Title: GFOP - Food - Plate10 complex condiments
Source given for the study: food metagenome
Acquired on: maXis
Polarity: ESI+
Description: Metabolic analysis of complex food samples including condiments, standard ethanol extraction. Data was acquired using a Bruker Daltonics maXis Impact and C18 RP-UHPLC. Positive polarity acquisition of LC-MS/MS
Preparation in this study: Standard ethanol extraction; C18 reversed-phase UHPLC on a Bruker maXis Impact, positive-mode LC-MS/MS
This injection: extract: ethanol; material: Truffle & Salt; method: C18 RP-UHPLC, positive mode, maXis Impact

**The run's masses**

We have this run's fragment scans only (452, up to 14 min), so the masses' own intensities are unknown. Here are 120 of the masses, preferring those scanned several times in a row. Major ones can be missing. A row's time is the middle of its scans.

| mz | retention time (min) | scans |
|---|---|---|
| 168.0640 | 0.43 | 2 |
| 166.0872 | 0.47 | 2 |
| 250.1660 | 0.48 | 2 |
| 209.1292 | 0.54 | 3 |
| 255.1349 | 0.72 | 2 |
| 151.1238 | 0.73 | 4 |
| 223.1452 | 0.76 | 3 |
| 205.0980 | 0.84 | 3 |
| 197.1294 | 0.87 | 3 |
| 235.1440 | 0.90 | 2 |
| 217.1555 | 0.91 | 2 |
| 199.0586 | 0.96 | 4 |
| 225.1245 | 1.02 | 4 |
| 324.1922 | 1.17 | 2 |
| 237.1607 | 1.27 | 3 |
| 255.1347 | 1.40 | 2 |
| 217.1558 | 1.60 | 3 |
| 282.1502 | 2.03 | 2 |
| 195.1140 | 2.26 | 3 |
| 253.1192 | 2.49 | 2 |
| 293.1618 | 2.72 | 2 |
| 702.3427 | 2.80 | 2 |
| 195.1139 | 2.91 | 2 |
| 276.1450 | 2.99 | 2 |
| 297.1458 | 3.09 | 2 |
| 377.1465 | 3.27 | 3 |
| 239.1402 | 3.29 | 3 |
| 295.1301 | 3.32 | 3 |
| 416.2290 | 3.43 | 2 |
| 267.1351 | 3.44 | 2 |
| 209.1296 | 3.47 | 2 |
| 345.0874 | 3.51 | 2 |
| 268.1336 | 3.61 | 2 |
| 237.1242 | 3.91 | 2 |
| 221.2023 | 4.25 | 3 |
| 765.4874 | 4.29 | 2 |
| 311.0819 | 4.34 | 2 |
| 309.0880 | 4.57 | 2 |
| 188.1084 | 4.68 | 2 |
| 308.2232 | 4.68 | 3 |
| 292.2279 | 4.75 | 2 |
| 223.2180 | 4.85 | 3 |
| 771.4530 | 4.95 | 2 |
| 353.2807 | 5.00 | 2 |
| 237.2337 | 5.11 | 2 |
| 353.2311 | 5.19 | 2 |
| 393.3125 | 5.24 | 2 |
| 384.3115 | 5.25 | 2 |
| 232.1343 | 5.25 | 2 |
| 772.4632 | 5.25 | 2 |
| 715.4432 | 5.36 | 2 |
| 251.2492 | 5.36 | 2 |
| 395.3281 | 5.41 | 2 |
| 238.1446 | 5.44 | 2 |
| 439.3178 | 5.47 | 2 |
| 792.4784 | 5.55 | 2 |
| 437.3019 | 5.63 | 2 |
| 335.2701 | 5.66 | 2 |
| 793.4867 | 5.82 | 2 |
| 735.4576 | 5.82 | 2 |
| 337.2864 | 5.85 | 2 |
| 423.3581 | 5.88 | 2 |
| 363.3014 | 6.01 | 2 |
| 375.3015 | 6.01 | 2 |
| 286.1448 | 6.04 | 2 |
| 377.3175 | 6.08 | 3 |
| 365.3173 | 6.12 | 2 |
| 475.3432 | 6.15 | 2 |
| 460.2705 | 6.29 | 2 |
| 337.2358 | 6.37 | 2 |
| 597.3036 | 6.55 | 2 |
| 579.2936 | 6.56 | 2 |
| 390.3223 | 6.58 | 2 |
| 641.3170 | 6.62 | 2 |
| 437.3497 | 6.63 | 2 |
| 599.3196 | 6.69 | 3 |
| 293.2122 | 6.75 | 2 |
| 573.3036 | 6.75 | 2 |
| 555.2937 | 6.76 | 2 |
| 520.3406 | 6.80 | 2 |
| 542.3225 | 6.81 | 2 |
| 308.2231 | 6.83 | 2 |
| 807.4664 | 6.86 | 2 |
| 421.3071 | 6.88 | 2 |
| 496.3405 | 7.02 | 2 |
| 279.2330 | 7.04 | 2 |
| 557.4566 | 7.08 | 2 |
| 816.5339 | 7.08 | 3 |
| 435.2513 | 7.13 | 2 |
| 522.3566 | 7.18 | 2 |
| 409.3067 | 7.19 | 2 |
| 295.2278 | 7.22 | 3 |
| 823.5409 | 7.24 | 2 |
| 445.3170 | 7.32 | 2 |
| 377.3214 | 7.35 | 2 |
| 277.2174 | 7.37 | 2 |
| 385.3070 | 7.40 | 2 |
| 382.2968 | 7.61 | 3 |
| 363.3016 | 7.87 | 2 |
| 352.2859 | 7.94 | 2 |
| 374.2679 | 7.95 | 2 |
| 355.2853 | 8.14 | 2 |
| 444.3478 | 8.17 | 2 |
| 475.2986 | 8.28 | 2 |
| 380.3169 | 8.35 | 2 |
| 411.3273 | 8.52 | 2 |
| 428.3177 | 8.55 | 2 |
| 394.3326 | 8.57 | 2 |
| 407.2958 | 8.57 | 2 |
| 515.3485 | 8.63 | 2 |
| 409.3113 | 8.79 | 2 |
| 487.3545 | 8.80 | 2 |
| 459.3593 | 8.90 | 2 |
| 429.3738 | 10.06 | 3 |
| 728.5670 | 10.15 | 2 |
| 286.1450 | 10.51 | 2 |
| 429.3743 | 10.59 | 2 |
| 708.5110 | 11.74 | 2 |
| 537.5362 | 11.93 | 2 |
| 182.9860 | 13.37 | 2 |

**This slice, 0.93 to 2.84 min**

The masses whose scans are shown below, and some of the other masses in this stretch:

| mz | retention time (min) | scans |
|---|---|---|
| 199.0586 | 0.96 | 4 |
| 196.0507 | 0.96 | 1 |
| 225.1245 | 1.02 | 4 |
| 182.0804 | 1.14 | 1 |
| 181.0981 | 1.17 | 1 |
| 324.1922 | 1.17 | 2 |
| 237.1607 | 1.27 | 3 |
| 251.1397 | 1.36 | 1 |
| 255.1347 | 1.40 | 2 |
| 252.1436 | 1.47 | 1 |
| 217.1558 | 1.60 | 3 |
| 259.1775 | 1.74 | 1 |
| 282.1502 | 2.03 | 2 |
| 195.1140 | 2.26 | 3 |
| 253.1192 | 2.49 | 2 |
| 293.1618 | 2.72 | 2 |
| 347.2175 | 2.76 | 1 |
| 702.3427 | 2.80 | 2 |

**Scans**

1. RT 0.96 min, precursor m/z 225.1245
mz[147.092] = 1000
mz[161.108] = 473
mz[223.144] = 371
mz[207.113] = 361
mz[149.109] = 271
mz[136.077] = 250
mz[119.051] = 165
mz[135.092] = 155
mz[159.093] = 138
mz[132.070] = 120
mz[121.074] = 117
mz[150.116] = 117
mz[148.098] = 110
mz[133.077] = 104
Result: Likely formula C11H16N2O3 ([M+H]+, ion C11H17N2O3+). (p = 0.83).
Peak formulas, by exact mass:
  207.113 = C11H15N2O2+
  161.108 = C10H13N2+
  159.093 = C10H11N2+
  150.116 = C9H14N2+•
  149.109 = C9H13N2+
  148.098 = C6H14NO3+
  136.077 = C8H10NO+
  135.092 = C8H11N2+
  133.077 = C8H9N2+
  132.070 = C8H8N2+•
  119.051 = C8H7O+

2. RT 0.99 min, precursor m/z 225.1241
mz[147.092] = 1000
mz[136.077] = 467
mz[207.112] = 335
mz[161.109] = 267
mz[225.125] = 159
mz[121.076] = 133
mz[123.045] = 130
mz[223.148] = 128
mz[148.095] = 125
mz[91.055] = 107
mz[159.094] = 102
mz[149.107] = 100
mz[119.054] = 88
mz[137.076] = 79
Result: Likely formula C11H16N2O3 ([M+H]+, ion C11H17N2O3+). (p = 0.85).
Peak formulas, by exact mass:
  225.125 = precursor
  161.109 = C10H13N2+
  159.094 = C10H11N2+
  147.092 = C9H11N2+
  136.077 = C8H10NO+
  123.045 = C7H7O2+
  121.076 = C7H9N2+
  91.055 = C7H7+

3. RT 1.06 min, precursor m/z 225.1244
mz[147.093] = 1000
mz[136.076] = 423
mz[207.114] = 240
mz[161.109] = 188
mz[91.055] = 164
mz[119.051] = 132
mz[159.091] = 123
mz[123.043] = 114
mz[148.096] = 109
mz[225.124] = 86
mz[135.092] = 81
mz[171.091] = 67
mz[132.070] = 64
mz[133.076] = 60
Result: Likely formula C11H16N2O3 ([M+H]+, ion C11H17N2O3+). (p = 0.84).
Peak formulas, by exact mass:
  225.124 = precursor
  207.114 = C11H15N2O2+
  161.109 = C10H13N2+
  147.093 = C9H11N2+
  136.076 = C8H10NO+
  135.092 = C8H11N2+
  133.076 = C8H9N2+
  119.051 = C8H7O+
  91.055 = C7H7+

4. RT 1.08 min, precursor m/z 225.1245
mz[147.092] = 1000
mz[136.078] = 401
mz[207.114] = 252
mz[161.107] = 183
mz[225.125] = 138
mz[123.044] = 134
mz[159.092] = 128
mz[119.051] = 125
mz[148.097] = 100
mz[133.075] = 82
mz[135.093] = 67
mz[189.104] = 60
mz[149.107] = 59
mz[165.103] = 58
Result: Likely formula C11H16N2O3 ([M+H]+, ion C11H17N2O3+). (p = 0.85).
Peak formulas, by exact mass:
  225.125 = precursor
  207.114 = C11H15N2O2+
  189.104 = C11H13N2O+
  165.103 = C9H13N2O+
  147.092 = C9H11N2+
  136.078 = C8H10NO+
  135.093 = C8H11N2+
  123.044 = C7H7O2+

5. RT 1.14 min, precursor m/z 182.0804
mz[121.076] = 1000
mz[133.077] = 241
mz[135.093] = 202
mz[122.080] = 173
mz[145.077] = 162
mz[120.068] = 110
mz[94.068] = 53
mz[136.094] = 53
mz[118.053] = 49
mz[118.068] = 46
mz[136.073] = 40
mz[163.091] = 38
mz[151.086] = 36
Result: Best ion formula, uncertain: C9H12NO3+. The call may need more than this one scan. Some main peaks are unassigned, so the spectrum may be mixed.

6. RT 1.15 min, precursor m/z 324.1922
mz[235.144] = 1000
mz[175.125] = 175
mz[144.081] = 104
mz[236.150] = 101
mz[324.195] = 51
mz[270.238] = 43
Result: Tentative formulas, best first: C16H26N3O4+, score 0.16.

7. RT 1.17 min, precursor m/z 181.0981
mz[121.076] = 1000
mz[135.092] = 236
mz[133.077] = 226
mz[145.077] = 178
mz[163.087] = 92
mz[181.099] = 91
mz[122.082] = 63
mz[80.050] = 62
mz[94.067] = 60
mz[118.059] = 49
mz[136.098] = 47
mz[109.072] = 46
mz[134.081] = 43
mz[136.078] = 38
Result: Ion formula C9H13N2O2+; adduct and structure open. (p = 1.00).
Peak formulas, by exact mass:
  181.099 = precursor
  163.087 = C9H11N2O+
  145.077 = C9H9N2+
  135.092 = C8H11N2+
  133.077 = C8H9N2+
  121.076 = C7H9N2+
  80.050 = C5H6N+

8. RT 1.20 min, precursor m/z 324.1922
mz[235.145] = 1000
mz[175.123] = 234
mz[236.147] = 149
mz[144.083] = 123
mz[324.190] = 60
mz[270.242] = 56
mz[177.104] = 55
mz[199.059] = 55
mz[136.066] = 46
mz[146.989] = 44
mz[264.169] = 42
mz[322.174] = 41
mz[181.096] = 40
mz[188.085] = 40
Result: Tentative formulas, best first: C16H26N3O4+, score 0.21.

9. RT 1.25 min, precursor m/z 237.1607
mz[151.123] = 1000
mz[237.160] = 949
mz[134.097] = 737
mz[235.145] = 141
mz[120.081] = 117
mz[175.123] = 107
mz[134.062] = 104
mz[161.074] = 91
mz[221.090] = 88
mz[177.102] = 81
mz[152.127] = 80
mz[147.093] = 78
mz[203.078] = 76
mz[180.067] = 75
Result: Likely formula C13H20N2O2 ([M+H]+, ion C13H21N2O2+). (p = 0.71).
Peak formulas, by exact mass:
  237.160 = precursor
  177.102 = C10H13N2O+
  175.123 = C11H15N2+
  151.123 = C9H15N2+
  147.093 = C9H11N2+
  134.097 = C9H12N+
  134.062 = C8H8NO+
  120.081 = C8H10N+

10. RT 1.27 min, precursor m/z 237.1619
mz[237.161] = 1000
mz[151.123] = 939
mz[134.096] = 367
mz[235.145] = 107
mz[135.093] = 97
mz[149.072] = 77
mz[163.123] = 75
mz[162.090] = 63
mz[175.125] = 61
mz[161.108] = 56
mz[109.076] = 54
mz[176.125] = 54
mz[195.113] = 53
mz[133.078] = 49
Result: Ion formula C13H21N2O2+; adduct and structure open. This scan alone may not settle the call.

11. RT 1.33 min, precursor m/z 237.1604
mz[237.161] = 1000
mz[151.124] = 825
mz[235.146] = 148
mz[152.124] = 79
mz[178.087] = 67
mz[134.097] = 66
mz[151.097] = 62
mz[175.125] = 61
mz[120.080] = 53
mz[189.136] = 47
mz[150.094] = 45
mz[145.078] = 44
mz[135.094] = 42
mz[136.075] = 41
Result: Likely formula C13H20N2O2 ([M+H]+, ion C13H21N2O2+). (p = 0.88).
Peak formulas, by exact mass:
  237.161 = precursor
  178.087 = C10H12NO2+
  175.125 = C11H15N2+
  151.124 = C9H15N2+
  134.097 = C9H12N+

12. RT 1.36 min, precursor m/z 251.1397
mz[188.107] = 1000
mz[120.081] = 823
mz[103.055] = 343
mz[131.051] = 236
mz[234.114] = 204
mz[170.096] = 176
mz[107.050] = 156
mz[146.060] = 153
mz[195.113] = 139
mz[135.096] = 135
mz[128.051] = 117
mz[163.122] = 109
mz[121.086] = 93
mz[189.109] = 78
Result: Likely formula C13H18N2O3 ([M+H]+, ion C13H19N2O3+). (p = 0.91). Likely class: Carboxylic acids and derivatives.
Candidates, with the chance of each:
  2-(4-aminobutanoylamino)-3-phenylpropanoic acid, NCCCC(=O)NC(Cc1ccccc1)C(=O)O as [M+H]+ (in silico) 22%
  2-(but-3-enoylamino)-3-phenylpropanoic acid, C=CCC(=O)NC(Cc1ccccc1)C(=O)O as [M+NH4]+ 5%
  other 73%
Peak formulas, by exact mass:
  234.114 = C13H16NO3+
  195.113 = C10H15N2O2+
  131.051 = C9H7O+
  128.051 = C9H6N+
  120.081 = C8H10N+
  107.050 = C7H7O+
  103.055 = C8H7+

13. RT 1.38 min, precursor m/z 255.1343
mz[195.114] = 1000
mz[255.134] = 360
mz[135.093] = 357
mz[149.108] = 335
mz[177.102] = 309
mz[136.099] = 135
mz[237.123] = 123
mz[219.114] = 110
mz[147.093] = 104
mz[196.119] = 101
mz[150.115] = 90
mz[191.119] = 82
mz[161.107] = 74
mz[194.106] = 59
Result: Likely formula C12H18N2O4 ([M+H]+, ion C12H19N2O4+). (p = 0.93).
Peak formulas, by exact mass:
  255.134 = precursor
  219.114 = C12H15N2O2+
  195.114 = C10H15N2O2+
  191.119 = C11H15N2O+
  177.102 = C10H13N2O+
  161.107 = C10H13N2+
  149.108 = C9H13N2+
  147.093 = C9H11N2+
  135.093 = C8H11N2+

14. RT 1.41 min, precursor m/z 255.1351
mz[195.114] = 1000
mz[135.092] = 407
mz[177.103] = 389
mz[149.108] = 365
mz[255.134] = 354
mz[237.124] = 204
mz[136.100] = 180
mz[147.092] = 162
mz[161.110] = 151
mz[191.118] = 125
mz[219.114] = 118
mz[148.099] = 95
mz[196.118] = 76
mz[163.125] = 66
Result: Likely formula C12H18N2O4 ([M+H]+, ion C12H19N2O4+). (p = 0.92).
Peak formulas, by exact mass:
  255.134 = precursor
  237.124 = C12H17N2O3+
  219.114 = C12H15N2O2+
  195.114 = C10H15N2O2+
  191.118 = C11H15N2O+
  177.103 = C10H13N2O+
  163.125 = C10H15N2+
  149.108 = C9H13N2+
  147.092 = C9H11N2+
  136.100 = C8H12N2+•
  135.092 = C8H11N2+

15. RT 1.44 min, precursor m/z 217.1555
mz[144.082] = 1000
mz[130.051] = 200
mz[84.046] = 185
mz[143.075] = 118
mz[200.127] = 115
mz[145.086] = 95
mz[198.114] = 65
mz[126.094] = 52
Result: Best ion formula, uncertain: C10H21N2O3+. The call may need more than this one scan. Some main peaks are unassigned, so the spectrum may be mixed.

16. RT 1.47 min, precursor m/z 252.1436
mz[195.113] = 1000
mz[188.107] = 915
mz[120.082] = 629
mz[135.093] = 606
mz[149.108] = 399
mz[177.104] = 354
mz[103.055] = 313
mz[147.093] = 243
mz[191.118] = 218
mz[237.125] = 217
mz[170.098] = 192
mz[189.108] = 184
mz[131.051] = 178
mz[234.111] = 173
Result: Low-mass fragments fit 120.082 C8H10N+, 103.055 C8H7+. Possible markers: 120.082 (phenylalanine immonium).

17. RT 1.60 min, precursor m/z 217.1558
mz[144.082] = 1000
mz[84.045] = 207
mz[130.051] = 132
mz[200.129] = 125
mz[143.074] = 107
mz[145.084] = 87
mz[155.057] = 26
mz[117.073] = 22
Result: Best ion formula, uncertain: C10H21N2O3+. The call may need more than this one scan. Some main peaks are unassigned, so the spectrum may be mixed.

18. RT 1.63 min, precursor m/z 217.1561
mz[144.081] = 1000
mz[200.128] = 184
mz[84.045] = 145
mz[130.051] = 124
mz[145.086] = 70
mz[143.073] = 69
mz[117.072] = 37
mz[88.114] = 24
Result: Best ion formula, uncertain: C10H21N2O3+. The call may need more than this one scan. Some main peaks are unassigned, so the spectrum may be mixed.

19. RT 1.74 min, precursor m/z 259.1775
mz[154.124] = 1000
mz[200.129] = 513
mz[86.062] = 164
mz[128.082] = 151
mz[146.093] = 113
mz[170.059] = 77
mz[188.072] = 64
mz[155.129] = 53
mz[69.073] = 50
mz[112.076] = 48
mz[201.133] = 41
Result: Likely formula C11H22N4O3 ([M+H]+, ion C11H23N4O3+). (p = 0.93). Likely class: Carboxylic acids and derivatives.
Candidates for C11H22N4O3 [M+H]+, with the chance of each:
  CC(C)CC(NC(=O)CCCN=C(N)N)C(=O)O (in silico) 20%
  other 80%
Peak formulas, by exact mass:
  200.129 = C10H18NO3+
  154.124 = C9H16NO+
  146.093 = C5H12N3O2+
  128.082 = C5H10N3O+
  112.076 = C6H10NO+
  86.062 = C4H8NO+

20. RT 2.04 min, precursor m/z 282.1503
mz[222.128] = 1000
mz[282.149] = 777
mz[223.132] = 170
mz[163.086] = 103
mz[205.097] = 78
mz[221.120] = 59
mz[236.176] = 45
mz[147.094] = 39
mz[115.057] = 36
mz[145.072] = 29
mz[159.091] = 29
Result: Tentative formulas, best first: C18H20NO2+, score 0.58. Top candidate: [M+H]+ of C18H19NO2.

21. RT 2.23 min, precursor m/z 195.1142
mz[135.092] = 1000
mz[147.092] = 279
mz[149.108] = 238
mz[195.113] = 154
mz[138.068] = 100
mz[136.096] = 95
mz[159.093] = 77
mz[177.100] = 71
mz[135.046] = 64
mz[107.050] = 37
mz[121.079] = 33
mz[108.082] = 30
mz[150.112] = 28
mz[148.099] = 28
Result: Likely formula C10H14N2O2 ([M+H]+, ion C10H15N2O2+). (p = 0.88).
Peak formulas, by exact mass:
  195.113 = precursor
  159.093 = C10H11N2+
  149.108 = C9H13N2+
  147.092 = C9H11N2+
  135.092 = C8H11N2+
  135.046 = C8H7O2+

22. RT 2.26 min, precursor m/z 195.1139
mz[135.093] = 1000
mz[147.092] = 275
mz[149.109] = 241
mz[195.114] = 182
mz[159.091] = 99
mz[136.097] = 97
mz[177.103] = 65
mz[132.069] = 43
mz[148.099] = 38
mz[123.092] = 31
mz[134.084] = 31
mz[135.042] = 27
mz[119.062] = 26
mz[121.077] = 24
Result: Likely formula C10H14N2O2 ([M+H]+, ion C10H15N2O2+). (p = 0.88).
Peak formulas, by exact mass:
  195.114 = precursor
  177.103 = C10H13N2O+
  149.109 = C9H13N2+
  147.092 = C9H11N2+
  135.093 = C8H11N2+

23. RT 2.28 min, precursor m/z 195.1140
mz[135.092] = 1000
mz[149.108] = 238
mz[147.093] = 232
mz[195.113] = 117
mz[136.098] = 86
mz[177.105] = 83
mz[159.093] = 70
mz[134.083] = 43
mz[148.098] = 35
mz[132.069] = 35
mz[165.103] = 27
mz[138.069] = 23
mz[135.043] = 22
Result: Ion formula C10H15N2O2+; adduct and structure open. (p = 0.99).
Peak formulas, by exact mass:
  195.113 = precursor
  177.105 = C10H13N2O+
  159.093 = C10H11N2+
  149.108 = C9H13N2+
  147.093 = C9H11N2+
  135.092 = C8H11N2+

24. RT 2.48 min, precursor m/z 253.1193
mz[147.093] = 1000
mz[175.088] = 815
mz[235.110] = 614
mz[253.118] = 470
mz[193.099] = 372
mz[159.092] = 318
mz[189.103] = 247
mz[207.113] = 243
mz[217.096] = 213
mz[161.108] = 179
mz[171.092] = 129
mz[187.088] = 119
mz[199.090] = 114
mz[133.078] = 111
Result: [M+H]+ of C12H16N2O4; a weak lead is 3-ethyl-2,5-pyrazinedipropanoic acid, CCc1nc(CCC(=O)O)cnc1CCC(=O)O or something close to it. (p = 0.52). Likely class: Diazines.
Candidates for C12H16N2O4 [M+H]+, with the chance of each:
  3-ethyl-2,5-pyrazinedipropanoic acid, CCc1nc(CCC(=O)O)cnc1CCC(=O)O 43%
  Cc1nc(CCC(=O)O)c(C)nc1CCC(=O)O 11%
  O=C(O)CCCc1cnc(CCCC(=O)O)cn1 (in silico) 3%
  other 43%
Peak formulas, by exact mass:
  253.118 = precursor
  235.110 = C12H15N2O3+
  207.113 = C11H15N2O2+
  193.099 = C10H13N2O2+
  189.103 = C11H13N2O+
  187.088 = C11H11N2O+
  175.088 = C10H11N2O+
  171.092 = C11H11N2+
  161.108 = C10H13N2+
  159.092 = C10H11N2+
  147.093 = C9H11N2+

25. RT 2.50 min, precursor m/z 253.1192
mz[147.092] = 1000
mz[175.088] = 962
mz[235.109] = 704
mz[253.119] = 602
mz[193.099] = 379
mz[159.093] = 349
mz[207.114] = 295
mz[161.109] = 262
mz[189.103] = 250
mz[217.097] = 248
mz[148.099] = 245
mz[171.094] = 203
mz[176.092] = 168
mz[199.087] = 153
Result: [M+H]+ of C12H16N2O4; a weak lead is 3-ethyl-2,5-pyrazinedipropanoic acid, CCc1nc(CCC(=O)O)cnc1CCC(=O)O or something close to it. (p = 0.52). Likely class: Diazines.
Candidates for C12H16N2O4 [M+H]+, with the chance of each:
  3-ethyl-2,5-pyrazinedipropanoic acid, CCc1nc(CCC(=O)O)cnc1CCC(=O)O 43%
  Cc1nc(CCC(=O)O)c(C)nc1CCC(=O)O 11%
  O=C(O)CCCc1cnc(CCCC(=O)O)cn1 (in silico) 3%
  other 43%
Peak formulas, by exact mass:
  253.119 = precursor
  235.109 = C12H15N2O3+
  207.114 = C11H15N2O2+
  199.087 = C12H11N2O+
  193.099 = C10H13N2O2+
  189.103 = C11H13N2O+
  175.088 = C10H11N2O+
  171.094 = C11H11N2+
  161.109 = C10H13N2+
  159.093 = C10H11N2+
  147.092 = C9H11N2+

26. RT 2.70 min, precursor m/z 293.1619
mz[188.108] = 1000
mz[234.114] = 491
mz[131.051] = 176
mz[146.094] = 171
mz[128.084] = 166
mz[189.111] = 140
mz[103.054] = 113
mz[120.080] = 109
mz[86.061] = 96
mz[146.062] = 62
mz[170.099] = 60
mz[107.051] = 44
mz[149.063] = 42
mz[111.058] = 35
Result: Likely formula C14H20N4O3 ([M+H]+, ion C14H21N4O3+). (p = 0.85). Likely class: Carboxylic acids and derivatives.
Candidates for C14H20N4O3 [M+H]+, with the chance of each:
  N=C(N)NCCCC(=O)NC(Cc1ccccc1)C(=O)O (in silico) 16%
  other 84%
Peak formulas, by exact mass:
  234.114 = C13H16NO3+
  188.108 = C12H14NO+
  170.099 = C12H12N+
  146.094 = C5H12N3O2+
  146.062 = C9H8NO+
  103.054 = C8H7+
  86.061 = C4H8NO+

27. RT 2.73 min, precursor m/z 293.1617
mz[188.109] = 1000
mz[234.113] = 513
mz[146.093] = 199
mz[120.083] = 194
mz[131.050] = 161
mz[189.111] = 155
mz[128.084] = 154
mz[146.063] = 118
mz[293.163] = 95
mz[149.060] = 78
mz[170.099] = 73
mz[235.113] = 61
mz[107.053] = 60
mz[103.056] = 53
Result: Likely formula C14H20N4O3 ([M+H]+, ion C14H21N4O3+). (p = 0.85). Likely class: Carboxylic acids and derivatives.
Candidates for C14H20N4O3 [M+H]+, with the chance of each:
  N=C(N)NCCCC(=O)NC(Cc1ccccc1)C(=O)O (in silico) 16%
  other 84%
Peak formulas, by exact mass:
  293.163 = precursor
  188.109 = C12H14NO+
  146.093 = C5H12N3O2+
  131.050 = C9H7O+
  103.056 = C8H7+

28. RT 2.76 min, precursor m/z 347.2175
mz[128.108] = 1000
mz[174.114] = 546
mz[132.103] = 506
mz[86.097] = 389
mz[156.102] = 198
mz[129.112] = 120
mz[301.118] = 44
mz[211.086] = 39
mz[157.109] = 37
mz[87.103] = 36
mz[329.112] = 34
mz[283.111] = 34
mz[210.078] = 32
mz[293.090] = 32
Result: Ion formula C16H31N2O6+; adduct and structure open. (p = 1.00). Likely class: Carboxylic acids and derivatives.
Peak formulas, by exact mass:
  174.114 = C8H16NO3+
  156.102 = C8H14NO2+
  132.103 = C6H14NO2+
  128.108 = C7H14NO+
  86.097 = C5H12N+

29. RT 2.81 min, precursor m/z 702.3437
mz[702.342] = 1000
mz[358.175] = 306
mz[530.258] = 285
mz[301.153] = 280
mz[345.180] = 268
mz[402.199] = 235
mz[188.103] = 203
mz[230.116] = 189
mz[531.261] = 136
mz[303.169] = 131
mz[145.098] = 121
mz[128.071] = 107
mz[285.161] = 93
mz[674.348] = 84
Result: Unknown.

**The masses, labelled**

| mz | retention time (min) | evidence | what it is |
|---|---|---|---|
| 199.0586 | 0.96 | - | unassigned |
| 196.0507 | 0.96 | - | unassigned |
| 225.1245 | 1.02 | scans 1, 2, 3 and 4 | probably C11H16N2O3 [M+H]+ |
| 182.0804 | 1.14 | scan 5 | tentatively C9H12NO3+ (the spectrum may be mixed) |
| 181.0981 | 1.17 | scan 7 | C9H13N2O2+ |
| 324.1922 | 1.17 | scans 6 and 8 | unassigned |
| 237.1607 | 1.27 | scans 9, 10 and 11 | probably C13H20N2O2 [M+H]+ |
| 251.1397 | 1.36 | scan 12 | probably C13H18N2O3 [M+H]+ |
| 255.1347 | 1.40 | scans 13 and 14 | probably C12H18N2O4 [M+H]+ |
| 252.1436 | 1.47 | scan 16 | unassigned |
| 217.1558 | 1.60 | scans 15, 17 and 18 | tentatively C10H21N2O3+ (the spectrum may be mixed) |
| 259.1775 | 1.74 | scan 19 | probably C11H22N4O3 [M+H]+ |
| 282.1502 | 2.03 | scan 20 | unassigned |
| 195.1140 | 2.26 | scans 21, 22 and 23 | probably C10H14N2O2 [M+H]+ |
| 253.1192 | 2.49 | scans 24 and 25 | tentatively 3-ethyl-2,5-pyrazinedipropanoic acid or an isomer, C12H16N2O4 [M+H]+ |
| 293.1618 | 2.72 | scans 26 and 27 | probably C14H20N4O3 [M+H]+ |
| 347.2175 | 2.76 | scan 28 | C16H31N2O6+ |
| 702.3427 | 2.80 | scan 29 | unassigned |